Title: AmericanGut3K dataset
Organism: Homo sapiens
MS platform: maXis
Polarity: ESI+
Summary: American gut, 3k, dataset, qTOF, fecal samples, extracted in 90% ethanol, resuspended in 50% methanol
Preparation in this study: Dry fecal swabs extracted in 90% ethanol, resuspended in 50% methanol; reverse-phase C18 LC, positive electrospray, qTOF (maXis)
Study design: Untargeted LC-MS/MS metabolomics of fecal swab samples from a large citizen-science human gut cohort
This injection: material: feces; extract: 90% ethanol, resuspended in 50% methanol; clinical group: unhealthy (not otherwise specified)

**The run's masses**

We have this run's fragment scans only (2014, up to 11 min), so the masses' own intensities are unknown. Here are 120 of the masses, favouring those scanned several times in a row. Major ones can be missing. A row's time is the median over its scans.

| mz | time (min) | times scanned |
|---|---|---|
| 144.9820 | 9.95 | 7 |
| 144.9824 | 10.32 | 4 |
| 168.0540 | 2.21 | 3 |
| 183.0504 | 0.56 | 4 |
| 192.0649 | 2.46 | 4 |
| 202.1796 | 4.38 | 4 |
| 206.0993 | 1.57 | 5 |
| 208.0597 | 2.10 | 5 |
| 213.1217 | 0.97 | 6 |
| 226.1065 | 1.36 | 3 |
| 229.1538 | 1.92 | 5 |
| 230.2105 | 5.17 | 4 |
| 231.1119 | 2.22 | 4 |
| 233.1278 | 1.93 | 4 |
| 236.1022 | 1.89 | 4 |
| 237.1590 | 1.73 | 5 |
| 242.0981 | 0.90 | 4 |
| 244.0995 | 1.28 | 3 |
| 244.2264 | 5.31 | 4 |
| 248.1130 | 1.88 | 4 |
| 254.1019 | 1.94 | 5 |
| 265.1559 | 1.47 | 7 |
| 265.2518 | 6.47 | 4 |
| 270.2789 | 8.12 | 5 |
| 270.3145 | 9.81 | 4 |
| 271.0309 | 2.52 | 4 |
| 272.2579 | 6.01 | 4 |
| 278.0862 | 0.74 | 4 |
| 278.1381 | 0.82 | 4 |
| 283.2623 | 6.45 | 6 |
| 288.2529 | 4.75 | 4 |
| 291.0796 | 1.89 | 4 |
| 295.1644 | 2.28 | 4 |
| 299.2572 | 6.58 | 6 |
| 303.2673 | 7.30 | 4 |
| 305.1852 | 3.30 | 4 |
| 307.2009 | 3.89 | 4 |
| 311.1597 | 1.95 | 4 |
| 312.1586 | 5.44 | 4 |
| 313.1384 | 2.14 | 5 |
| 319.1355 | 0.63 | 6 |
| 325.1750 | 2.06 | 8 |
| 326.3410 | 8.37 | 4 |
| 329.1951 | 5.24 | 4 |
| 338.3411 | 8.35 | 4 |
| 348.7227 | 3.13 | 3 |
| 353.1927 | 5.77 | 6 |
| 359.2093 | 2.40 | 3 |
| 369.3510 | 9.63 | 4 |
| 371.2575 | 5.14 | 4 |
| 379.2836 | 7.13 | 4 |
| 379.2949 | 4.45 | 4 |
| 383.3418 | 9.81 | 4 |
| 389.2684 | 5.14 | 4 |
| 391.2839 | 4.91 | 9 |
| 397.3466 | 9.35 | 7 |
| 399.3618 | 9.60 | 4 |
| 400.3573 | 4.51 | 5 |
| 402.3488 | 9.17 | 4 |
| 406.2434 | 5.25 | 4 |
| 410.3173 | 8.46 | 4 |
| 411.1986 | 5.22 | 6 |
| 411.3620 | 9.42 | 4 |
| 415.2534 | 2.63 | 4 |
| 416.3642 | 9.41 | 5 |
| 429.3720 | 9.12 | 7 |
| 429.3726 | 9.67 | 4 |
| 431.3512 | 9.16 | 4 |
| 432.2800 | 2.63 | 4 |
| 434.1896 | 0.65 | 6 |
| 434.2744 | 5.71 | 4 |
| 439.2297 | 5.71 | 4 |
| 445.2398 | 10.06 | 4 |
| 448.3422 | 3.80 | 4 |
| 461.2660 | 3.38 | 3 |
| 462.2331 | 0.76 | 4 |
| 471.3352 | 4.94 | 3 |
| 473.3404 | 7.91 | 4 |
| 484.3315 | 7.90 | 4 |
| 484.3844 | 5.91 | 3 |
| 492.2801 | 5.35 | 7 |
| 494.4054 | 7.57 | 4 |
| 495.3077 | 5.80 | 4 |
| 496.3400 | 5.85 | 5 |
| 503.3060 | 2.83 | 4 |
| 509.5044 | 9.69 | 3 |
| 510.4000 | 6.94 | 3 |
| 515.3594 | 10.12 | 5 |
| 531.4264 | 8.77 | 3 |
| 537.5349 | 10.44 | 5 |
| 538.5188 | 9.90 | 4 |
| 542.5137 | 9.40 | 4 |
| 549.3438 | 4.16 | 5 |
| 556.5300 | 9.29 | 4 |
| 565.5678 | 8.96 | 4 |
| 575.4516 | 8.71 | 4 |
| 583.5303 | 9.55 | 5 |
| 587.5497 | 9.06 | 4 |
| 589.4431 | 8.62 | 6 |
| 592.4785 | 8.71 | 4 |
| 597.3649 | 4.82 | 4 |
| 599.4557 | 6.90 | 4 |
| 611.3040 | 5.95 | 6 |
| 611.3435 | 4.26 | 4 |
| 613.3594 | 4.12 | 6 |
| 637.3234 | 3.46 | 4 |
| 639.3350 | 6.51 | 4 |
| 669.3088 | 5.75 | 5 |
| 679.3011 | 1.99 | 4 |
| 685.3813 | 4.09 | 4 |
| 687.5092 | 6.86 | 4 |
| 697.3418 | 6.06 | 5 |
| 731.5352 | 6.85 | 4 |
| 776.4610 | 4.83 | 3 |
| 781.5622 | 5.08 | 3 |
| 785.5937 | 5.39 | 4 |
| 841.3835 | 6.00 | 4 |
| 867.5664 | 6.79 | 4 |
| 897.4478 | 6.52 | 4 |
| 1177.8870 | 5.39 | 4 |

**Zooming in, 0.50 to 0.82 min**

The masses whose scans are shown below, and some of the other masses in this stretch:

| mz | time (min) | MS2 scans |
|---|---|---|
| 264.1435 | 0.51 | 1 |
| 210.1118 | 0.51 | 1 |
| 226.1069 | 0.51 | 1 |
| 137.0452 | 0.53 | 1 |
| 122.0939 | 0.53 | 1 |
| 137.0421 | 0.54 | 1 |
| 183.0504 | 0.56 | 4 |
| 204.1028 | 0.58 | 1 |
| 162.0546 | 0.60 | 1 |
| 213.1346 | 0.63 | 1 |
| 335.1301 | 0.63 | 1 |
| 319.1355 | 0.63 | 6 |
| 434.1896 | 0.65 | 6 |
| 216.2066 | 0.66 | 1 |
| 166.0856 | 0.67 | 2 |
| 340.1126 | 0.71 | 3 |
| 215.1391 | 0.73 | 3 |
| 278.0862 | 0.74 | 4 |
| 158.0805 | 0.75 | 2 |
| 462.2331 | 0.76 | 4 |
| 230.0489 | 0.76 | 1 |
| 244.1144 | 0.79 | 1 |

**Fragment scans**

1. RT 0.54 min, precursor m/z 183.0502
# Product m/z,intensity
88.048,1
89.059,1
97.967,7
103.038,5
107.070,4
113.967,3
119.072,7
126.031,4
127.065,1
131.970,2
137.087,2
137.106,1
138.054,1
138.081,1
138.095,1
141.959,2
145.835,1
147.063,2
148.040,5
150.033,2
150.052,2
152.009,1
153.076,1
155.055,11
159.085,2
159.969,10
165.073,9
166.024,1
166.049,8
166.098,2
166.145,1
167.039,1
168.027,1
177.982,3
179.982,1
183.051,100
Tentative composition C6H7N4O3+. A better scan would help confirm this.

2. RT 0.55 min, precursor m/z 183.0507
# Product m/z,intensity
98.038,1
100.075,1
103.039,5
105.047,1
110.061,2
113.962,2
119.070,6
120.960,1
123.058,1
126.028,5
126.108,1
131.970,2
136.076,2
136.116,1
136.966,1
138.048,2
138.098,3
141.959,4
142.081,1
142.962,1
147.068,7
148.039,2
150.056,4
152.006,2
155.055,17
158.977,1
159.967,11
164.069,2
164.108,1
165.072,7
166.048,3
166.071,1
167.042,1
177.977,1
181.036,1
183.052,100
Likely formula C6H6N4O3 ([M+H]+, ion C6H7N4O3+).

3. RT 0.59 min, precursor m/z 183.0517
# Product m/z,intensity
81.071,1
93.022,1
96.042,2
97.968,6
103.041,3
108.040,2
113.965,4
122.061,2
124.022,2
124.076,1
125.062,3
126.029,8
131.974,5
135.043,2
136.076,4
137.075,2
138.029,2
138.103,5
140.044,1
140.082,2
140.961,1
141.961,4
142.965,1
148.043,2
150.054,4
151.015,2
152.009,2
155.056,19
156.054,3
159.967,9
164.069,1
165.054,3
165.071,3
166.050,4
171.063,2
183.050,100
[M+H]+ of C6H6N4O3; best candidate, uncertain: 1-methyluric acid, Cn1c(=O)[nH]c2[nH]c(=O)[nH]c2c1=O.

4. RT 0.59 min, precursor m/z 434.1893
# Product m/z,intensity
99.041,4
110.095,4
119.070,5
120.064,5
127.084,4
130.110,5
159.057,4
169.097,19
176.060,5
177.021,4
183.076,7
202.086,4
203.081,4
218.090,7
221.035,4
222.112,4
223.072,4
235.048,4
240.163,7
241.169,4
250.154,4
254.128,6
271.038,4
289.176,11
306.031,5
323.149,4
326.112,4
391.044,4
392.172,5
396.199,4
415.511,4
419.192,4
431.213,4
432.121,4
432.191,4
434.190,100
[M+H]+ of C25H27N3O2S; best candidate, uncertain: Brexpiprazole, O=c1ccc2ccc(OCCCCN3CCN(c4cccc5sccc45)CC3)cc2[nH]1. A better scan would help confirm this.
Ranked candidates for C25H27N3O2S [M+H]+:
- 0.54 Brexpiprazole, O=c1ccc2ccc(OCCCCN3CCN(c4cccc5sccc45)CC3)cc2[nH]1
- 0.46 none of these
Peak assignments:
- 169.097: C8H13N2O2+
- 202.086: C12H12NO2+
- 203.081: C11H11N2O2+
- 218.090: C11H12N3O2+
- 241.169: C16H21N2+
- 250.154: C13H20N3O2+
- 254.128: C15H16N3O+
- 434.190: precursor

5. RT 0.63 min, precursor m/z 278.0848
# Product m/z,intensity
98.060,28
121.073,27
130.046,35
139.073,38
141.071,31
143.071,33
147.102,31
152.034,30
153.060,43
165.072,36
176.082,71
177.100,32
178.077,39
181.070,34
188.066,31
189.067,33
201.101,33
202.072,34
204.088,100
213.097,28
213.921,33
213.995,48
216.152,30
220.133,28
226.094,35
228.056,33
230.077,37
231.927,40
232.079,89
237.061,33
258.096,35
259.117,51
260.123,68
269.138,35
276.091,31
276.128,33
Losses from the precursor: CH2O2 to 232.079.

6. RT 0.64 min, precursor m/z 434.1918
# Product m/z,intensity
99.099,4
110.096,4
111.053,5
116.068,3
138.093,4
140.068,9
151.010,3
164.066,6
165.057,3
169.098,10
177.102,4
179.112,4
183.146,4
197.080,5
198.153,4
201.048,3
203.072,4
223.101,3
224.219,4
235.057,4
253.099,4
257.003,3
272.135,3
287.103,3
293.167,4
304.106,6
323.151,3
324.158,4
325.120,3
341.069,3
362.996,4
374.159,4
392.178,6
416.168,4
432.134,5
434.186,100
Tentative composition C25H28N3O2S+. A better scan would help confirm this.

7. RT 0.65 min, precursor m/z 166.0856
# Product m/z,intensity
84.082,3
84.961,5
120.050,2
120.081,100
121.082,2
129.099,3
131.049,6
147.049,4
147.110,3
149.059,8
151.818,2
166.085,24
Likely Phenylalanine, NC(Cc1ccccc1)C(=O)O (C9H11NO2, [M+H]+). A better scan would help confirm this.
Ranked candidates for C9H11NO2 [M+H]+:
- 0.74 Phenylalanine, NC(Cc1ccccc1)C(=O)O
- 0.26 none of these
Peak assignments:
- 120.081: C8H10N+ phenylalanine immonium
- 131.049: C9H7O+
- 149.059: C9H9O2+
- 166.085: precursor

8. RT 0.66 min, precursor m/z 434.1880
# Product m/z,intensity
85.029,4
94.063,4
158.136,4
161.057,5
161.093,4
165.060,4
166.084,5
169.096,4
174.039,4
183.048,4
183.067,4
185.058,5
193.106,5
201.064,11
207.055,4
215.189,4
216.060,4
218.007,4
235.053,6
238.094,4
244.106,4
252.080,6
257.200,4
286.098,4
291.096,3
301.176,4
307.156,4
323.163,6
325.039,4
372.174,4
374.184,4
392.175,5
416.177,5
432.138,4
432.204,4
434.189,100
[M+H]+ of C25H27N3O2S; best candidate, uncertain: Brexpiprazole, O=c1ccc2ccc(OCCCCN3CCN(c4cccc5sccc45)CC3)cc2[nH]1. A better scan would help confirm this.
Ranked candidates for C25H27N3O2S [M+H]+:
- 0.55 Brexpiprazole, O=c1ccc2ccc(OCCCCN3CCN(c4cccc5sccc45)CC3)cc2[nH]1
- 0.45 none of these
Peak assignments:
- 85.029: C4H5O2+
- 169.096: C8H13N2O2+
- 185.058: C12H9O2+
- 201.064: C11H9N2O2+
- 207.055: C13H7N2O+
- 244.106: C13H14N3O2+
- 291.096: C18H15N2S+
- 374.184: C23H24N3O2+
- 392.175: C23H26N3OS+
- 416.177: C25H26N3OS+
- 434.189: precursor

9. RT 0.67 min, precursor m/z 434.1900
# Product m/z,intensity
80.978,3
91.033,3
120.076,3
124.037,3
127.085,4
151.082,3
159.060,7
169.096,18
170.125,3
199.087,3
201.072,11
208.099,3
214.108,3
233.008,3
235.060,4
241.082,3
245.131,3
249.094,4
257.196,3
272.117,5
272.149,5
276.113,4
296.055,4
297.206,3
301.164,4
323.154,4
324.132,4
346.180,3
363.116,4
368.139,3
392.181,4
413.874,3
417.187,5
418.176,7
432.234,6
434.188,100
Tentatively Brexpiprazole, O=c1ccc2ccc(OCCCCN3CCN(c4cccc5sccc45)CC3)cc2[nH]1 or a related isomer (C25H27N3O2S, [M+H]+). A better scan would help confirm this.
Ranked candidates for C25H27N3O2S [M+H]+:
- 0.38 Brexpiprazole, O=c1ccc2ccc(OCCCCN3CCN(c4cccc5sccc45)CC3)cc2[nH]1
- 0.62 none of these
Peak assignments:
- 80.978: C4HS+
- 120.076: C3H10N3O2+
- 169.096: C8H13N2O2+
- 199.087: C12H11N2O+
- 201.072: C13H13S+
- 249.094: C14H17O2S+
- 272.117: C18H14N3+
- 323.154: C23H19N2+
- 363.116: C21H19N2O2S+
- 368.139: C20H22N3O2S+
- 434.188: precursor

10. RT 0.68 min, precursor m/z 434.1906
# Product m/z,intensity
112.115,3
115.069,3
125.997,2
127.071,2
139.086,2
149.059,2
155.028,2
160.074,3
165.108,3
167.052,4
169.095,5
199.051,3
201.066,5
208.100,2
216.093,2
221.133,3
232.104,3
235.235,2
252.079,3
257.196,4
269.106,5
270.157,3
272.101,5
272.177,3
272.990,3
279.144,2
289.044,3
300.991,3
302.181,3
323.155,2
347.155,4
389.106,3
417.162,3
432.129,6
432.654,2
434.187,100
Tentative composition C25H28N3O2S+. A better scan would help confirm this.

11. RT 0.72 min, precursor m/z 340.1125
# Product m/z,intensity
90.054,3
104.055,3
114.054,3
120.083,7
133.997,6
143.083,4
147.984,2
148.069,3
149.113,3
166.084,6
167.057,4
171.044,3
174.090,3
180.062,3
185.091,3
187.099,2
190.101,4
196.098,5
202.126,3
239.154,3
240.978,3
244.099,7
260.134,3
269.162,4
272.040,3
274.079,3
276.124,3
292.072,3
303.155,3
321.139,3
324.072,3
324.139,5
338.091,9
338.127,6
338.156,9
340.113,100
Low-mass fragments fit 114.054 C5H8NO2+, 90.054 C3H8NO2+.

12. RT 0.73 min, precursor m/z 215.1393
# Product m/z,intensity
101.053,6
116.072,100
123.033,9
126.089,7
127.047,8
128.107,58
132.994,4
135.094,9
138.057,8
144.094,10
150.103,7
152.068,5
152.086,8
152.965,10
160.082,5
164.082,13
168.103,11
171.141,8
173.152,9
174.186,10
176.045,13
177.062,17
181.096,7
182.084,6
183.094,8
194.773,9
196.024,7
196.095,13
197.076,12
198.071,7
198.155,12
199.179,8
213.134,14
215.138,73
Ion formula C10H19N2O3+; adduct and structure open. A better scan would help confirm this.

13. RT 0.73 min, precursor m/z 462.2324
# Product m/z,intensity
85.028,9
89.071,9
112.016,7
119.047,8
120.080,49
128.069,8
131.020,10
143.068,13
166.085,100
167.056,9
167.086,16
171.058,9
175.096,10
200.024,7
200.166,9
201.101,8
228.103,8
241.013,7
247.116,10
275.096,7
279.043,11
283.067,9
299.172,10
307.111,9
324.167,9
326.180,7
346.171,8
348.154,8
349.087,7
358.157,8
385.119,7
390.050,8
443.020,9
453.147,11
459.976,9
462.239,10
Low-mass fragments fit 120.080 C8H10N+, 89.071 C3H9N2O+, 85.028 C4H5O2+. Possible markers: 120.080 (phenylalanine immonium).

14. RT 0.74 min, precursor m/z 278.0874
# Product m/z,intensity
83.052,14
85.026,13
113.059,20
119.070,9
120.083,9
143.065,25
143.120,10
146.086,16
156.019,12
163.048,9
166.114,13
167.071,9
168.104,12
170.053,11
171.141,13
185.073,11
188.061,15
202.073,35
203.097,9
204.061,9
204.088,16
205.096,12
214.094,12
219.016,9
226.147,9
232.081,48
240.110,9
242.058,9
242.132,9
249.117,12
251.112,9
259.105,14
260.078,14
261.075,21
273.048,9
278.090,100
Losses from the precursor: H2O to 260.078, CH2O2 to 232.081, C2H2O3 to 204.088. Low-mass fragments fit 119.070 C5H11O3+.

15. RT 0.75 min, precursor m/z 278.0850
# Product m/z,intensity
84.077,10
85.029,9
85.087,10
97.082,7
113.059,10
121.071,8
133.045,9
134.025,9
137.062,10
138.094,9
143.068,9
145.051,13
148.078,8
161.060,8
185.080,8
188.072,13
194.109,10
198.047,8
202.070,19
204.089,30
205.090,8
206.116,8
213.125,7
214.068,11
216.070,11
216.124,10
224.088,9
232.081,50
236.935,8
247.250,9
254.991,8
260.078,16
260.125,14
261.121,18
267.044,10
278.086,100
Losses from the precursor: CH2O2 + H2O to 214.068. Low-mass fragments fit 85.029 C4H5O2+.

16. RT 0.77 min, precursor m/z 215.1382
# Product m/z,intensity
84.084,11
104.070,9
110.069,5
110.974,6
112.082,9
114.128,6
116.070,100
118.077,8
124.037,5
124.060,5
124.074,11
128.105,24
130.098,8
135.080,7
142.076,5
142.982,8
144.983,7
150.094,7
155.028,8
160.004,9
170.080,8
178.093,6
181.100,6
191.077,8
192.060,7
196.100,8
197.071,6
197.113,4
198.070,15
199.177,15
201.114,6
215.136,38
Tentative composition C10H19N2O3+.
Peak assignments:
- 104.070: C4H10NO2+
- 114.128: C7H16N+
- 116.070: C5H10NO2+
- 124.074: C7H10NO+
- 135.080: C9H11O+
- 170.080: C8H12NO3+

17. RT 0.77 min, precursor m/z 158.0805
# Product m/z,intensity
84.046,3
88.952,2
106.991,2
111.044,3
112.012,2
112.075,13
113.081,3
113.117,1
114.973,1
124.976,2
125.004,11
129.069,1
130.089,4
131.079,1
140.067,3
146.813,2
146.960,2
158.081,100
Likely formula C7H11NO3 ([M+H]+, ion C7H12NO3+).

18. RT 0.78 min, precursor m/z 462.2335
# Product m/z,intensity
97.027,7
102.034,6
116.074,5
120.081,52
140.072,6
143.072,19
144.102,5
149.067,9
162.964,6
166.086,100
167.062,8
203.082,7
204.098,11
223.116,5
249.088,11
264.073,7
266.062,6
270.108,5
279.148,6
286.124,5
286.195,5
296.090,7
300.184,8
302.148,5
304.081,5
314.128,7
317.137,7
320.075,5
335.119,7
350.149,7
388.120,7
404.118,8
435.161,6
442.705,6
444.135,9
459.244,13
Low-mass fragments fit 120.081 C8H10N+, 102.034 C7H4N+. Possible markers: 120.081 (phenylalanine immonium).

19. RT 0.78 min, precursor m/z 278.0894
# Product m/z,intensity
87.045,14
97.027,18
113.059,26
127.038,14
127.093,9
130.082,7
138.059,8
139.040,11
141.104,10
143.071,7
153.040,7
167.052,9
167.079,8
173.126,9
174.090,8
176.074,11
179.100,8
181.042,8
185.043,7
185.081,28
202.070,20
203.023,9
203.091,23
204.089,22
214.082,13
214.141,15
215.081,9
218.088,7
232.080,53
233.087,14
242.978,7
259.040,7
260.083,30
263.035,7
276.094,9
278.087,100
Losses from the precursor: C2H2O3 to 204.089.

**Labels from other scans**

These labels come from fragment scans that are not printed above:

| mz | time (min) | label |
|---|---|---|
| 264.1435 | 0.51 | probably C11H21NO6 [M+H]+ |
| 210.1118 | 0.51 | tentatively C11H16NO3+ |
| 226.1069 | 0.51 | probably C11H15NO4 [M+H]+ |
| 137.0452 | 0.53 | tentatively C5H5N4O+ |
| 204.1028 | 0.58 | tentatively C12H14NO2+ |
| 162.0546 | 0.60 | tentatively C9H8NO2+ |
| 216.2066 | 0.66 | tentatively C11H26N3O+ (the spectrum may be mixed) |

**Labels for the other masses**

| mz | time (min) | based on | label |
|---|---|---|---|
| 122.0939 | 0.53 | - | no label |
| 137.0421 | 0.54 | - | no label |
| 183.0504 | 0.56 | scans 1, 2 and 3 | tentatively 1-methyluric acid, C6H6N4O3 [M+H]+ |
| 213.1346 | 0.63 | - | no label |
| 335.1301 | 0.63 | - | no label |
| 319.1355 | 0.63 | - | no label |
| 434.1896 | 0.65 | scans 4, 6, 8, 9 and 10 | tentatively Brexpiprazole, C25H27N3O2S [M+H]+ |
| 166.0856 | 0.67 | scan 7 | likely Phenylalanine, C9H11NO2 [M+H]+ |
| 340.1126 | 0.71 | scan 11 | no label |
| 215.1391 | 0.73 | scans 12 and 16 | probably C10H19N2O3+ |
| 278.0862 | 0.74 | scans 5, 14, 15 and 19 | no label |
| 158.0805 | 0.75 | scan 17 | probably C7H11NO3 [M+H]+ |
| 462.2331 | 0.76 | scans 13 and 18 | no label |
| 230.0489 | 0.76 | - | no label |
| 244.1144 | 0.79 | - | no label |